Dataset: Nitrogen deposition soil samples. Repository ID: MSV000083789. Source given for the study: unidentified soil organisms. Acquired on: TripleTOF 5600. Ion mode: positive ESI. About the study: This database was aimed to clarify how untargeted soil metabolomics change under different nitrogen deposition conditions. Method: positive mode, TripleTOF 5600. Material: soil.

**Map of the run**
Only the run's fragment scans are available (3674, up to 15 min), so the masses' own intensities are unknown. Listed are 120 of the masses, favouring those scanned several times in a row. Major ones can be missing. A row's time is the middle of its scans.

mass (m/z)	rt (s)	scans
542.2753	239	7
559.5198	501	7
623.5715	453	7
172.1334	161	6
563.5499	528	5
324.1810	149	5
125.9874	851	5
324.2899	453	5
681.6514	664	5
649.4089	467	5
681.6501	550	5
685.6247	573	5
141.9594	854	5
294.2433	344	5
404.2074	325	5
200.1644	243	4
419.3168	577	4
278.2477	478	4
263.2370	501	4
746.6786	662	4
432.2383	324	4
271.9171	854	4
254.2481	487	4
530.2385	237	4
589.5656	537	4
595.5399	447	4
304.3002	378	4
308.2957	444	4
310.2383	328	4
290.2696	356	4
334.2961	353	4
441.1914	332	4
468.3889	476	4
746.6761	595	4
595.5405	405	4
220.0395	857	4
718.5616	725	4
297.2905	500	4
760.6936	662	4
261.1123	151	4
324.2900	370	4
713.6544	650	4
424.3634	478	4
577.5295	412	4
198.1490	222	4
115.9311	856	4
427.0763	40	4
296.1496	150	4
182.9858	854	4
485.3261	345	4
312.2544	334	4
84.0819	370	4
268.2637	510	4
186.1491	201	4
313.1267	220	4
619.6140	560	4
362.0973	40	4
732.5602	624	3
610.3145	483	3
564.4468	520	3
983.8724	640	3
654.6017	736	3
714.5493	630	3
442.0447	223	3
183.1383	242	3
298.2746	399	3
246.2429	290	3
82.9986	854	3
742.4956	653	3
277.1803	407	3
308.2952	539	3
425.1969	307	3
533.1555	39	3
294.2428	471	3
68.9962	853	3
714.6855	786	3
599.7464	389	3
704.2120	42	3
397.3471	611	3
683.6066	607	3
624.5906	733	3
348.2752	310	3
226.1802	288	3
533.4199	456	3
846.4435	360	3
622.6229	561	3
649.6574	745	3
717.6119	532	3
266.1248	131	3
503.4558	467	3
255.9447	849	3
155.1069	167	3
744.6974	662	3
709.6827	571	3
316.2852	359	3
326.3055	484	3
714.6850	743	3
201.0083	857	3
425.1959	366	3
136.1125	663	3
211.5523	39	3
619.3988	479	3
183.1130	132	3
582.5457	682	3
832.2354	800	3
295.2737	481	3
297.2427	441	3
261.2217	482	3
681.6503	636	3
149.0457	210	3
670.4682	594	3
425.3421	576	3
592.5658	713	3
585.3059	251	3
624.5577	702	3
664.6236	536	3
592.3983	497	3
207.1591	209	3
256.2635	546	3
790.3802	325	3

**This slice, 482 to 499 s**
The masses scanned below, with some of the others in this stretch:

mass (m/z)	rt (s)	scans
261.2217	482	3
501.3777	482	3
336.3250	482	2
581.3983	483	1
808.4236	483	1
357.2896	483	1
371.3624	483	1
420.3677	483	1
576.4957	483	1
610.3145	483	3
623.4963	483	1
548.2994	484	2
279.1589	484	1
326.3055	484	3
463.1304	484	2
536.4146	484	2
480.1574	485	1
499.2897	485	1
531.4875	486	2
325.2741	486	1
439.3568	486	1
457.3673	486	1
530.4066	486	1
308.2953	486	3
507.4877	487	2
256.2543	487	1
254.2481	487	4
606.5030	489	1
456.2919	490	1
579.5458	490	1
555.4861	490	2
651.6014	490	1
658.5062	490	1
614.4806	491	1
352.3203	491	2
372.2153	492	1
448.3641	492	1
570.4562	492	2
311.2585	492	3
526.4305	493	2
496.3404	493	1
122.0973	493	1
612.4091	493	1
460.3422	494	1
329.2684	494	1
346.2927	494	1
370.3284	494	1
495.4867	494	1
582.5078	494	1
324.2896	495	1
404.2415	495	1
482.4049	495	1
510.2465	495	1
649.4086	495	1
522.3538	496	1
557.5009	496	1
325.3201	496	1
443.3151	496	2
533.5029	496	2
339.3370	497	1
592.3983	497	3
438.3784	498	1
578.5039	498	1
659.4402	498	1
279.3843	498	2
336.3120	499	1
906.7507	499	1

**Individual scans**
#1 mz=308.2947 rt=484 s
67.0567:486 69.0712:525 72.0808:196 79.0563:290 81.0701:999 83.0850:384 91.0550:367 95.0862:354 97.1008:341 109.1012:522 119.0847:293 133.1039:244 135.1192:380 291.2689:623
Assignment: Composition C20H38NO+; not identified further.

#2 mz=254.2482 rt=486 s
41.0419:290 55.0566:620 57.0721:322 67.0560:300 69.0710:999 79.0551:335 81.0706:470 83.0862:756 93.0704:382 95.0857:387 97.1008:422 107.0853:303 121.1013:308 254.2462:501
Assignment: Tentatively the lipid FA 16:1 amide (C16H31NO, [M+H]+).

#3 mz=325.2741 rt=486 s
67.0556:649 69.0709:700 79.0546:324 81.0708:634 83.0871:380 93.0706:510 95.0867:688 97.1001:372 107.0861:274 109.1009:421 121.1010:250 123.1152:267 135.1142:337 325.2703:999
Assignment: Small ions: 95.0867 C7H11+, 93.0706 C7H9+, 81.0708 C6H9+, 69.0709 C5H9+, 67.0556 C5H7+.

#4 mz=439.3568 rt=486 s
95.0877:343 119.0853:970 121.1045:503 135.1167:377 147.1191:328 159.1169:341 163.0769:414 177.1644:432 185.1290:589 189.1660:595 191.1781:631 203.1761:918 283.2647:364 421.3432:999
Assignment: Composition C30H47O2+; not identified further.

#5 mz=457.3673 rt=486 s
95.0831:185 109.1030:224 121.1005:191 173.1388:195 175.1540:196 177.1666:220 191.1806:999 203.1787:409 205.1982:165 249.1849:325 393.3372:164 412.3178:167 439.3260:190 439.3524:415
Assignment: Composition C30H49O3+; not identified further.
Structure candidates for C30H48O3 [M+H]+, most likely first: Katonic acid, CC1(C(=O)O)CCC2(C)CCC3(C)C(=CCC4C5(C)CCC(O)C(C)(C)C5CCC43C)C2C1 0.10; Oleanolic acid, CC1(C)CCC2(C(=O)O)CCC3(C)C(=CCC4C5(C)CCC(O)C(C)(C)C5CCC43C)C2C1 0.06; Maprounic acid b805169k075, CC1CCC2(C)CCC3(C)C(=CCC4C5(C)CCC(O)C(C)(C)C5CCC43C)C2C1C(=O)O 0.04; not listed 0.80

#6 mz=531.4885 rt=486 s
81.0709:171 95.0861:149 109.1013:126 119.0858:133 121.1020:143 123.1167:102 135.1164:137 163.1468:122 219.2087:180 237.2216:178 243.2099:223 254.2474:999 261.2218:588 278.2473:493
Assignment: Ranked ion formulas (unconfirmed): C34H63N2O2+, score 0.64. The first would be C34H62N2O2 as [M+H]+. Small ions: 121.1020 C9H13+, 95.0861 C7H11+, 81.0709 C6H9+.

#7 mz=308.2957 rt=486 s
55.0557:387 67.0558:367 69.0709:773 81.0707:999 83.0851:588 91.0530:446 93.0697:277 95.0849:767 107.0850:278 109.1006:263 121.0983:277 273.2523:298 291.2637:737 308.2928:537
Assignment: Composition C20H38NO+; not identified further.

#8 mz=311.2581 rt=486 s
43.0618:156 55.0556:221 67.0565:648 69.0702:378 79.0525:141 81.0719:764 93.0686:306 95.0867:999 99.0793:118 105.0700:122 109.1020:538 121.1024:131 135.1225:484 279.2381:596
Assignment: Composition C19H35O3+; not identified further. A better scan would help confirm this.

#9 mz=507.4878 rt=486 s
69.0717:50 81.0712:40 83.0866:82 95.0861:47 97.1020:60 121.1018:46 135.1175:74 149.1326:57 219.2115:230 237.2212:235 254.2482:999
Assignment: Comes out with scan 2, and the two masses fit one molecule, C16H31NO, as [M+H]+ there and [2M+H]+ here. That would make the ion C32H63N2O2+.

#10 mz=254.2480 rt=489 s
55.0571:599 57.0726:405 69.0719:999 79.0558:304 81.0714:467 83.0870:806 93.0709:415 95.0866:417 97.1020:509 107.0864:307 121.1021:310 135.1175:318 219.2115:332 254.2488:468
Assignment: Composition C16H32NO+; not identified further.

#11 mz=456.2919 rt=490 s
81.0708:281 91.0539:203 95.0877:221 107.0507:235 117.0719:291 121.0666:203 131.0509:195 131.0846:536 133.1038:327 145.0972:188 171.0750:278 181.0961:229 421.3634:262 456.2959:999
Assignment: Small ions: 81.0708 C6H9+.

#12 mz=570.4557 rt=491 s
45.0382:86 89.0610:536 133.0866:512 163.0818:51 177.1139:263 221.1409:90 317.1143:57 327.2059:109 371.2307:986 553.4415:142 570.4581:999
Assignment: Ion C29H64NO9+, likely [M+NH4]+ of C29H60O9; structure open.
Structure candidates for C29H60O9 [M+NH4]+, most likely first: CCCCCCCCCCCC(C)OCCOCCOCCOCCOCCOCCOCCOCCO 0.23; CCCCCCCCCCCCCOCCOCCOCCOCCOCCOCCOCCOCCO 0.06; CCCCCCC(CCCCCC)OCCOCCOCCOCCOCCOCCOCCOCCO (in silico) 0.03; not listed 0.68

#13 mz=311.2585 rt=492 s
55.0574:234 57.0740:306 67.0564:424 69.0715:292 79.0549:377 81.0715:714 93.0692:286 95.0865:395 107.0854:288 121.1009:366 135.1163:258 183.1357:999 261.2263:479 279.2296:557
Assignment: Composition C19H35O3+; not identified further.

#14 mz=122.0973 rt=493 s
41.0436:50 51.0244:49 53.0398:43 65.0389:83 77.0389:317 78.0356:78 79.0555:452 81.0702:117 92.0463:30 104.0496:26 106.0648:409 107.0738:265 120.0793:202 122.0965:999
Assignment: Ion C8H12N+, likely [M+H]+ of C8H11N; structure open.
Structure candidates for C8H11N [M+H]+, most likely first: 2,4,6-Trimethylpyridine, Cc1cc(C)nc(C)c1 0.28; 2,3,6-trimethylpyridine, Cc1ccc(C)c(C)n1 0.06; 2,3,5-Trimethylpyridine, Cc1cnc(C)c(C)c1 0.04; not listed 0.62

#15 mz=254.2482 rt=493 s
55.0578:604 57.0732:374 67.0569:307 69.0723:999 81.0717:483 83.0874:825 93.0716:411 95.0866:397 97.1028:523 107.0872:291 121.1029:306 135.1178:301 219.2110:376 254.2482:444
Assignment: Best ion formula, uncertain: C16H32NO+. Another ion of the same compound would help confirm this. Much of the strong signal is not assigned to this ion.

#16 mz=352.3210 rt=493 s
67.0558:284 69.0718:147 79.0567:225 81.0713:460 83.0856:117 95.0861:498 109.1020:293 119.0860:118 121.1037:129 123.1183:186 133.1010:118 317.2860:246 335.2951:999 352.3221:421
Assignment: Tentatively the lipid FA 22:3 (C22H38O2, [M+NH4]+).

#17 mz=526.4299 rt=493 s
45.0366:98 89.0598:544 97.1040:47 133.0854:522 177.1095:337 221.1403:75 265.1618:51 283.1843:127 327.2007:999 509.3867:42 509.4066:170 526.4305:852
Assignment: Composition C27H60NO8+; not identified further.

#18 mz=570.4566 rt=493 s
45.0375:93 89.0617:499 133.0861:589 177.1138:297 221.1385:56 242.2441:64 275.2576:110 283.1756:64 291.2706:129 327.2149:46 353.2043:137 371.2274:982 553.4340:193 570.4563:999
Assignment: Ion C29H64NO9+, likely [M+NH4]+ of C29H60O9; structure open.
Structure candidates for C29H60O9 [M+NH4]+, most likely first: CCCCCCCCCCCC(C)OCCOCCOCCOCCOCCOCCOCCOCCO 0.23; CCCCCCCCCCCCCOCCOCCOCCOCCOCCOCCOCCOCCO 0.06; CCCCCCC(CCCCCC)OCCOCCOCCOCCOCCOCCOCCOCCO (in silico) 0.03; not listed 0.68

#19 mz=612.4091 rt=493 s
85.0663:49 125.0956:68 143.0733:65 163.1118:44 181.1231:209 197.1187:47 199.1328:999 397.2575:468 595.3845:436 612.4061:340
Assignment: Ion C33H58NO9+, likely [M+NH4]+ of C33H54O9; structure open.
Structure candidates for C33H54O9 [M+NH4]+, most likely first: CCC1CC2CCC(O2)C(C)C(=O)OC(CC)CC2CCC(O2)C(C)C(=O)OC(CC)CC2CCC(O2)C(C)C(=O)O1 (in silico) 0.16; not listed 0.84

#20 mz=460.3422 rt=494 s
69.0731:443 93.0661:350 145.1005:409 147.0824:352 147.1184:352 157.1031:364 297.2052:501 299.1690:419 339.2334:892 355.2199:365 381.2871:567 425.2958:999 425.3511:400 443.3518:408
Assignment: Best ion formula, uncertain: C28H46NO4+.

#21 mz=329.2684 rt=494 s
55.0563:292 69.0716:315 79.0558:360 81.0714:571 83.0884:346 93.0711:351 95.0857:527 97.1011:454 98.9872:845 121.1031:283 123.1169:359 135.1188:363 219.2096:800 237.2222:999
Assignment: Tentatively the lipid MG 16:1 (C19H36O4, [M+H]+).

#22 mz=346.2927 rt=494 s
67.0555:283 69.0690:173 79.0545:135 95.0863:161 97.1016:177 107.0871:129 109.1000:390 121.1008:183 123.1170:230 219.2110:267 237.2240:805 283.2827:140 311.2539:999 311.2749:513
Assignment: Comes out with scan 21, and together they fit one molecule, C19H36O4, as [M+H]+ there and [M+NH4]+ here. So this ion is probably C19H40NO4+.

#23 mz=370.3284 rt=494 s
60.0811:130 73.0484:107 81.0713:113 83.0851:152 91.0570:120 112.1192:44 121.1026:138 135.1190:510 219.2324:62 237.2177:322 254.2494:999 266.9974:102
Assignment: Small ions: 121.1026 C9H13+, 83.0851 C6H11+, 81.0713 C6H9+, 60.0811 C3H10N+.

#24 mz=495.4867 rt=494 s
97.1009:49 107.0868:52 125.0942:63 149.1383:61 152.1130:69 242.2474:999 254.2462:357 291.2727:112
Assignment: Best ion formula, uncertain: C31H63N2O2+.
Structure candidates for C31H62N2O2 [M+H]+, most likely first: N-[(pentadecanoylamino)methyl]pentadecanamide, CCCCCCCCCCCCCCC(=O)NCNC(=O)CCCCCCCCCCCCCC 0.24; not listed 0.76

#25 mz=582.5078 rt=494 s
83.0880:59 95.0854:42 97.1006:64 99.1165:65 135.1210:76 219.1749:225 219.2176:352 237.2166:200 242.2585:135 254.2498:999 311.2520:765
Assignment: Best ion formula, uncertain: C35H68NO5+. A better scan would help confirm this.

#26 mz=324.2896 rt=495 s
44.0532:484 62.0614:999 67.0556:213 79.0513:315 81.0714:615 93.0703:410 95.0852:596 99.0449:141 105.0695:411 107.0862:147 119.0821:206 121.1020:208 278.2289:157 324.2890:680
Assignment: Fragments are those of a N-acylethanolamine. Mass fits NAE 18:2, C20H37NO2, as [M+H]+.

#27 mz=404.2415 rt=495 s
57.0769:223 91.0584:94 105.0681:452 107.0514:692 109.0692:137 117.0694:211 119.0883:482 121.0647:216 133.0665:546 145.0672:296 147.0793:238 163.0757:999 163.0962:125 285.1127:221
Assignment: Unassigned.

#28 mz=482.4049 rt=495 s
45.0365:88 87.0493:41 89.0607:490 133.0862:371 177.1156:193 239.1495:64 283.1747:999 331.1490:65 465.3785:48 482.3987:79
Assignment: Ion C25H56NO7+, likely [M+NH4]+ of C25H52O7; structure open. Class: Organooxygen compounds.
Structure candidates for C25H52O7 [M+NH4]+, most likely first: CCCCCCCCCCCCCOCCOCCOCCOCCOCCOCCO 0.12; CCCCCCCCCCCC(C)OCCOCCOCCOCCOCCOCCO (in silico) 0.07; not listed 0.81

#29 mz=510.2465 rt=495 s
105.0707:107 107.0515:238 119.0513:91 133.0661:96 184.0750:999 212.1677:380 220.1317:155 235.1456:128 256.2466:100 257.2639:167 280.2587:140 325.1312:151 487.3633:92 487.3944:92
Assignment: Best ion formula, uncertain: C22H41NO10P+.

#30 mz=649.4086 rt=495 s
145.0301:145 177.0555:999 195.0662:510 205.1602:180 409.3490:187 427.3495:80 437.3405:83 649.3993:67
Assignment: [M+H]+ of C40H56O7; a weak lead is COc1cc(C=CC(=O)OC2C(O)CC3(C)C(CCC4(C)C3CC=C3C5C(C)C(C)CCC5(C(=O)O)CCC34C)C2(C)C)ccc1O or something close to it.
Structure candidates for C40H56O7 [M+H]+, most likely first: COc1cc(C=CC(=O)OC2C(O)CC3(C)C(CCC4(C)C3CC=C3C5C(C)C(C)CCC5(C(=O)O)CCC34C)C2(C)C)ccc1O 0.05; COc1cc(C=CC(=O)OCC23CCC4(C(=O)O)CCC(C)C(C)C4C2=CCC2C4(C)CCC(O)C(C)(C)C4CCC23C)ccc1O 0.05; Eucalyptolic acid, COc1cc(C=CC(=O)OC2C(O)CC3(C)C(CCC4(C)C3CC=C3C5CC(C)(C)CCC5(C(=O)O)CCC34C)C2(C)C)ccc1O 0.04; COc1cc(C=CC(=O)OCC23CCC4(C(=O)O)CCC(C)(C)CC4C2=CCC2C4(C)CCC(O)C(C)(C)C4CCC23C)ccc1O 0.04; not listed 0.82

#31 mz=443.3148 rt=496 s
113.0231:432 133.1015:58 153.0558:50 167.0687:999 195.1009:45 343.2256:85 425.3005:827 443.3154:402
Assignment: Best ion formula, uncertain: C28H43O4+. Another ion of the same compound would help confirm this.

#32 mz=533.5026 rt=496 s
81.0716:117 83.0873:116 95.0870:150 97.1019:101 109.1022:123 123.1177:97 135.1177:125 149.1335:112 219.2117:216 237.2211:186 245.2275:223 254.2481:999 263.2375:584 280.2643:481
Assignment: Ranked ion formulas (unconfirmed): C34H65N2O2+, score 0.40. Small ions: 149.1335 C11H17+, 135.1177 C10H15+, 109.1022 C8H13+, 95.0870 C7H11+, 81.0716 C6H9+.

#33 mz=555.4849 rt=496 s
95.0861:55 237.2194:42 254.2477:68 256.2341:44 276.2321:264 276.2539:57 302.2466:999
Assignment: Best ion formula, uncertain: C36H63N2O2+. A better scan would help confirm this.

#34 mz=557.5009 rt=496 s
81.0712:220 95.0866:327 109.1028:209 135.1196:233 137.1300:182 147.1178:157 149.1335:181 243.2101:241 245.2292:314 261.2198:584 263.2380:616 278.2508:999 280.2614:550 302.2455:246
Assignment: Small ions: 149.1335 C11H17+, 147.1178 C11H15+, 109.1028 C8H13+, 95.0866 C7H11+, 81.0712 C6H9+.

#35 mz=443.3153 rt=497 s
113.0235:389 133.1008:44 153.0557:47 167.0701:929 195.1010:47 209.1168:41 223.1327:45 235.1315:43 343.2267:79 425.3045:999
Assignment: Ranked ion formulas (unconfirmed): C28H43O4+, score 0.77; C26H44NaO4+, score 0.13; C23H43N2O6+, score 0.09. Precursor loses H2O to 425.3045.

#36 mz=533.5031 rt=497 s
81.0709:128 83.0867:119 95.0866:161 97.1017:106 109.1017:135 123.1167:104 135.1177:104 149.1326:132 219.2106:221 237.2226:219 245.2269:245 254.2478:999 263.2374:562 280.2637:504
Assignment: Ranked ion formulas (unconfirmed): C34H65N2O2+, score 0.46. Small ions: 109.1017 C8H13+, 97.1017 C7H13+, 95.0866 C7H11+, 83.0867 C6H11+, 81.0709 C6H9+.

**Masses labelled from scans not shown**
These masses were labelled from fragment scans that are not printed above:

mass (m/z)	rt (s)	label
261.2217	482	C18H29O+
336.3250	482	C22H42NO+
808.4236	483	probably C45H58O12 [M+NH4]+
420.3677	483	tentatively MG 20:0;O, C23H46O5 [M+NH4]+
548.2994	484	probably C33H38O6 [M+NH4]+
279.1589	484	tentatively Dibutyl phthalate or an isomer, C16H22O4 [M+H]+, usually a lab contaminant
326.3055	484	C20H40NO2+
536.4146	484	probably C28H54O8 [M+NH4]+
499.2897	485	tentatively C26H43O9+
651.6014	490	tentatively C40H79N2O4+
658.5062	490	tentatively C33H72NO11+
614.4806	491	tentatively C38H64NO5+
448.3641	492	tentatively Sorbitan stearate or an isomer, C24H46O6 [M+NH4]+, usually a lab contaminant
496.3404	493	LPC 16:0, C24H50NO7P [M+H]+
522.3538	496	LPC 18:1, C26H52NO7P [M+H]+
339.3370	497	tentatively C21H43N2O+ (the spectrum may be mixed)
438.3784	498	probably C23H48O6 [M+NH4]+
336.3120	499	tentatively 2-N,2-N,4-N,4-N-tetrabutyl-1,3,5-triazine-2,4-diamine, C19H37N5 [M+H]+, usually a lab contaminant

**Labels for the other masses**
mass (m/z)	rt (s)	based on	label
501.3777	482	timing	probably [M+H-H2O]+ of the molecule that gives 536.4146 (C28H54O8)
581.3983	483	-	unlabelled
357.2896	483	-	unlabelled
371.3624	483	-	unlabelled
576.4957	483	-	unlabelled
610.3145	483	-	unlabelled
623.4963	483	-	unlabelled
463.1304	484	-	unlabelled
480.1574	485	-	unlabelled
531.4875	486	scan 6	unlabelled
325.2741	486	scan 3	unlabelled
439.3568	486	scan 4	probably C30H47O2+
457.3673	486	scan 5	C30H49O3+
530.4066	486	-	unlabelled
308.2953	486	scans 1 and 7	C20H38NO+
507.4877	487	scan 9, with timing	probably [2M+H]+ of the molecule that gives 254.2481 (tentatively FA 16:1 amide), usually a lab contaminant
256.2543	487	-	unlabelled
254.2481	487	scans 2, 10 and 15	tentatively FA 16:1 amide, C16H31NO [M+H]+, usually a lab contaminant
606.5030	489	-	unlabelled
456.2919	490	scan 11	unlabelled
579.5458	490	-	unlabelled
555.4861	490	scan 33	tentatively C36H63N2O2+
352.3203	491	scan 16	tentatively FA 22:3, C22H38O2 [M+NH4]+
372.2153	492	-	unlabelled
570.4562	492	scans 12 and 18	probably C29H60O9 [M+NH4]+
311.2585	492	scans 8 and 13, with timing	probably [M+H-H2O]+ of the molecule that gives 329.2684 (tentatively MG 16:1)
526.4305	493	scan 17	C27H60NO8+
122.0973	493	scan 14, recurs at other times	probably C8H11N [M+H]+ (perhaps background, or a peak's tail)
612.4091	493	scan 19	probably C33H54O9 [M+NH4]+
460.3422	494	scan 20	tentatively C28H46NO4+
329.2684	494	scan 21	tentatively MG 16:1, C19H36O4 [M+H]+
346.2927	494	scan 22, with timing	probably [M+NH4]+ of the molecule that gives 329.2684 (tentatively MG 16:1)
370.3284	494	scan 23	unlabelled
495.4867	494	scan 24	tentatively C31H63N2O2+
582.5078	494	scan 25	tentatively C35H68NO5+
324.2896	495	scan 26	NAE 18:2, C20H37NO2 [M+H]+
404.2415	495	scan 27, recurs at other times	unlabelled (perhaps background, or a peak's tail)
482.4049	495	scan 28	probably C25H52O7 [M+NH4]+
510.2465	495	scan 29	tentatively C22H41NO10P+
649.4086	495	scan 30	tentatively COc1cc(C=CC(=O)OC2C(O)CC3(C)C(CCC4(C)C3CC=C3C5C(C)C(C)CCC5(C(=O)O)CCC34C)C2(C)C)ccc1O or an isomer, C40H56O7 [M+H]+
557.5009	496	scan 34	unlabelled
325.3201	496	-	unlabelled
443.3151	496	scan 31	tentatively C28H43O4+
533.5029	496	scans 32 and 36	unlabelled
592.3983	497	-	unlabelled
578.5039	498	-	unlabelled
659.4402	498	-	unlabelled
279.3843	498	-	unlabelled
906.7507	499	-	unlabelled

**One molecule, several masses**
- At 484 s, 2 masses probably come from one molecule, C28H54O8: 536.4146 [M+NH4]+ and 501.3777 [M+H-H2O]+.
- At 487 s, 2 masses probably come from one molecule, tentatively FA 16:1 amide (C16H31NO), usually a lab contaminant: 254.2481 [M+H]+ and 507.4877 [2M+H]+.
- At 494 s, 3 masses probably come from one molecule, tentatively MG 16:1 (C19H36O4): 329.2684 [M+H]+, 346.2927 [M+NH4]+ and 311.2585 [M+H-H2O]+.